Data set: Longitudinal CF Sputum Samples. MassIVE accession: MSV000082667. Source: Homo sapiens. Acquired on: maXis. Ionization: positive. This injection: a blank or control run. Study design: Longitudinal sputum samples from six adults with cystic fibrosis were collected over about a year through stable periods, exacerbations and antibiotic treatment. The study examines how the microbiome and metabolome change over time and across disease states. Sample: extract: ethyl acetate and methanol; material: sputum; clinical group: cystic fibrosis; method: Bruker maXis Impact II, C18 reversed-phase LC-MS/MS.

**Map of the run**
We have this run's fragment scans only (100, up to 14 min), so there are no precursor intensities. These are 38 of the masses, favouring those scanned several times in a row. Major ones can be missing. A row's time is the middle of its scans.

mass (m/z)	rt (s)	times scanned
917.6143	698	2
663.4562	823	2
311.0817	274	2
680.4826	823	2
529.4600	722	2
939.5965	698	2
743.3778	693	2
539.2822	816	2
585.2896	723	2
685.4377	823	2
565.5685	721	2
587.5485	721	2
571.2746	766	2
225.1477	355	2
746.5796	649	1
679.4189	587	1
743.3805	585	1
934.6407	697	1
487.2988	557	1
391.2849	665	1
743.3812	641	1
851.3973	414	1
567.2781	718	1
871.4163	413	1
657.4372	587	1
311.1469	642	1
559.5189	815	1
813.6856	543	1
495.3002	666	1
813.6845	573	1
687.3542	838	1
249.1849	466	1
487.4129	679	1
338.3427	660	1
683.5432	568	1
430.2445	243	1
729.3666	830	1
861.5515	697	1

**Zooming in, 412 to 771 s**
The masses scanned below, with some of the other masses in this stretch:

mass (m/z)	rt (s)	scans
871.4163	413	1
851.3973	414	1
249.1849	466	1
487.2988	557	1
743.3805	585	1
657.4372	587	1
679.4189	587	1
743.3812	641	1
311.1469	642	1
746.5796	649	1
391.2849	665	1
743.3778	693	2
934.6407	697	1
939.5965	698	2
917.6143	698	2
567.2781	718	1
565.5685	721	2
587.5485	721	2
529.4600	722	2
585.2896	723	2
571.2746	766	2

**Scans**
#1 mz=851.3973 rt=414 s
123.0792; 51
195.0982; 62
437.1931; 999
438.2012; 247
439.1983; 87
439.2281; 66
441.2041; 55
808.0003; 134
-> Best ion formula, uncertain: C48H60NaO12+.
Peaks: 195.0982 C9H16NaO3+

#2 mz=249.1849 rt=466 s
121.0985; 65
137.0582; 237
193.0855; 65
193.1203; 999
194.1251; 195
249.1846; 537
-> Likely 3',5'-Bis(tert-butyl)-4'-hydroxyacetophenone, CC(=O)c1cc(C(C)(C)C)c(O)c(C(C)(C)C)c1 (C16H24O2, [M+H]+).
Peaks: 137.0582 C8H9O2+ loss of C8H16 | 193.1203 C12H17O2+ (*c1cc(C(C)=O)cc(C(C)(C)C)c1O) | 249.1846 precursor
Chance of each structure for C16H24O2 [M+H]+: 3',5'-Bis(tert-butyl)-4'-hydroxyacetophenone, CC(=O)c1cc(C(C)(C)C)c(O)c(C(C)(C)C)c1: 0.86 | 1-(3,5-dibutyl-4-hydroxyphenyl)ethanone, CCCCc1cc(C(C)=O)cc(CCCC)c1O: 0.04 | not listed: 0.10

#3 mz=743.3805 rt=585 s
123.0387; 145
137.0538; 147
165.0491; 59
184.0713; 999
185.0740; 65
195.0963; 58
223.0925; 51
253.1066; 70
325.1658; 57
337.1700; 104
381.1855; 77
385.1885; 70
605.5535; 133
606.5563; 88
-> Not annotated.

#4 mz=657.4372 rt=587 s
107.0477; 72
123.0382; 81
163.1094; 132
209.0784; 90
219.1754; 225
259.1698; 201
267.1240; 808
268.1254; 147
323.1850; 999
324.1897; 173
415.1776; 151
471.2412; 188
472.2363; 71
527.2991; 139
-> [M+H]+ of C39H60O8; a weak lead is CC(C)(C)c1cc(CCC(=O)OCC(CO)(CO)COC(=O)CCc2cc(C(C)(C)C)c(O)c(C(C)(C)C)c2)cc(C(C)(C)C)c1O or something close to it. Class: Benzene and substituted derivatives.
Peaks: 107.0477 C7H7O+ | 209.0784 C11H13O4+ | 219.1754 C15H23O+ | 259.1698 C17H23O2+ | 267.1240 C14H19O5+ | 323.1850 C18H27O5+ | 415.1776 C23H27O7+ | 527.2991 C31H43O7+ loss of C8H18O
Chance of each structure for C39H60O8 [M+H]+: CC(C)(C)c1cc(CCC(=O)OCC(CO)(CO)COC(=O)CCc2cc(C(C)(C)C)c(O)c(C(C)(C)C)c2)cc(C(C)(C)C)c1O: 0.37 | CC(C)(C)c1cc(CCC(=O)OCC(C)(COC(=O)CCc2cc(C(C)(C)C)c(O)c(C(C)(C)C)c2)C(O)O)cc(C(C)(C)C)c1O: 0.07 | not listed: 0.56

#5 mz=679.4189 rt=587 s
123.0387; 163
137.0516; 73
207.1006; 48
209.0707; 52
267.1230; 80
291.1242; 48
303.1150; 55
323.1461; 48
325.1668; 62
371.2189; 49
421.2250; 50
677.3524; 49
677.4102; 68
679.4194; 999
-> Comes out with scan 4, and together they fit one molecule, C39H60O8, as [M+H]+ there and [M+Na]+ here. The ion is then C39H60NaO8+.

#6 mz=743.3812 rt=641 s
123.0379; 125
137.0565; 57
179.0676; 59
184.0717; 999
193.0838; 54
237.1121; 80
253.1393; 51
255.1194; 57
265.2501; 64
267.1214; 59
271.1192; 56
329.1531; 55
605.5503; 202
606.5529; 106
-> Unknown.

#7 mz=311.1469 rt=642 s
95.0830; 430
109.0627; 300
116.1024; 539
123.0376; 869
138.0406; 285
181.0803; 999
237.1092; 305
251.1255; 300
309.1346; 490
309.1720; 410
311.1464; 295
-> Best ion formula, uncertain: C14H24NaO6+. The call may need more than this one scan. Much of the strong signal is not assigned to this ion.

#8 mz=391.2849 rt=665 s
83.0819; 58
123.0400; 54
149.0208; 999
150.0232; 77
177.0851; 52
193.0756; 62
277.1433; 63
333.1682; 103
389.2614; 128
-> Best ion formula, uncertain: C24H39O4+. Much of the strong signal is not assigned to this ion.

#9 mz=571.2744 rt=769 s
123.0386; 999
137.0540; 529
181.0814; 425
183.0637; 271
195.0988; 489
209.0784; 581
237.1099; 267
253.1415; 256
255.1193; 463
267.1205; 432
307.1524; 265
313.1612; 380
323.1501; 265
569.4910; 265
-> Best ion formula, uncertain: C34H39N2O6+. The call may need more than this one scan.
Peaks: 137.0540 C3H9N2O4+ | 183.0637 C9H11O4+ | 195.0988 C6H15N2O5+ | 209.0784 C11H13O4+ | 237.1099 C13H17O4+ | 253.1415 C14H21O4+ | 267.1205 C14H19O5+ | 307.1524 C17H23O5+ | 313.1612 C16H25O6+ | 323.1501 C17H23O6+

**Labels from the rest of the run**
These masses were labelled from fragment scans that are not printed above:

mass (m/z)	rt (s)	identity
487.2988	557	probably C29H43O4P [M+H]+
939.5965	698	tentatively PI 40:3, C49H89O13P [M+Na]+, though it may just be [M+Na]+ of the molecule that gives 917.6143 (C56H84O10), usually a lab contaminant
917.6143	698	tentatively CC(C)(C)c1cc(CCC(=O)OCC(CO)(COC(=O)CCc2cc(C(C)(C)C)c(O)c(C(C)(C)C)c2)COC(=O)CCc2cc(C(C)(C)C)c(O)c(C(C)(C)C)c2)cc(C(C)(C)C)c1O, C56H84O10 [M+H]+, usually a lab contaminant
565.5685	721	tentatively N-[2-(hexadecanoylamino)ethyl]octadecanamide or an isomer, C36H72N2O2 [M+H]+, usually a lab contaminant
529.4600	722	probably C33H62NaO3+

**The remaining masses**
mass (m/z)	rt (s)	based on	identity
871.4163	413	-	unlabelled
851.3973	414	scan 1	tentatively C48H60NaO12+
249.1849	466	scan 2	likely 3',5'-Bis(tert-butyl)-4'-hydroxyacetophenone, C16H24O2 [M+H]+, usually a lab contaminant
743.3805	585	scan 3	unlabelled
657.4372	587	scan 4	tentatively CC(C)(C)c1cc(CCC(=O)OCC(CO)(CO)COC(=O)CCc2cc(C(C)(C)C)c(O)c(C(C)(C)C)c2)cc(C(C)(C)C)c1O or an isomer, C39H60O8 [M+H]+, usually a lab contaminant
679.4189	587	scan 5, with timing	probably [M+Na]+ of the molecule that gives 657.4372 (C39H60O8), usually a lab contaminant
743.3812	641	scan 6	unlabelled
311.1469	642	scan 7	tentatively C14H24NaO6+ (the spectrum may be mixed)
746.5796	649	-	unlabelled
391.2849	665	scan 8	tentatively C24H39O4+ (the spectrum may be mixed)
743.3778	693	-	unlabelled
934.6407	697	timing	probably [M+NH4]+ of the molecule that gives 917.6143 (C56H84O10), usually a lab contaminant
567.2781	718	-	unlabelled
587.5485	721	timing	probably [M+Na]+ of the molecule that gives 565.5685 (tentatively N-[2-(hexadecanoylamino)ethyl]octadecanamide or an isomer), usually a lab contaminant
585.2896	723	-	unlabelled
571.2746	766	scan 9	tentatively C34H39N2O6+

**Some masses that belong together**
- At 587 s, 2 masses probably come from one molecule, tentatively CC(C)(C)c1cc(CCC(=O)OCC(CO)(CO)COC(=O)CCc2cc(C(C)(C)C)c(O)c(C(C)(C)C)c2)cc(C(C)(C)C)c1O or an isomer (C39H60O8), usually a lab contaminant: 657.4372 [M+H]+ and 679.4189 [M+Na]+.
- At 698 s, 2 masses probably come from one molecule, tentatively CC(C)(C)c1cc(CCC(=O)OCC(CO)(COC(=O)CCc2cc(C(C)(C)C)c(O)c(C(C)(C)C)c2)COC(=O)CCc2cc(C(C)(C)C)c(O)c(C(C)(C)C)c2)cc(C(C)(C)C)c1O (C56H84O10), usually a lab contaminant: 917.6143 [M+H]+ and 934.6407 [M+NH4]+.
- At 721 s, 2 masses probably come from one molecule, tentatively N-[2-(hexadecanoylamino)ethyl]octadecanamide or an isomer (C36H72N2O2), usually a lab contaminant: 565.5685 [M+H]+ and 587.5485 [M+Na]+.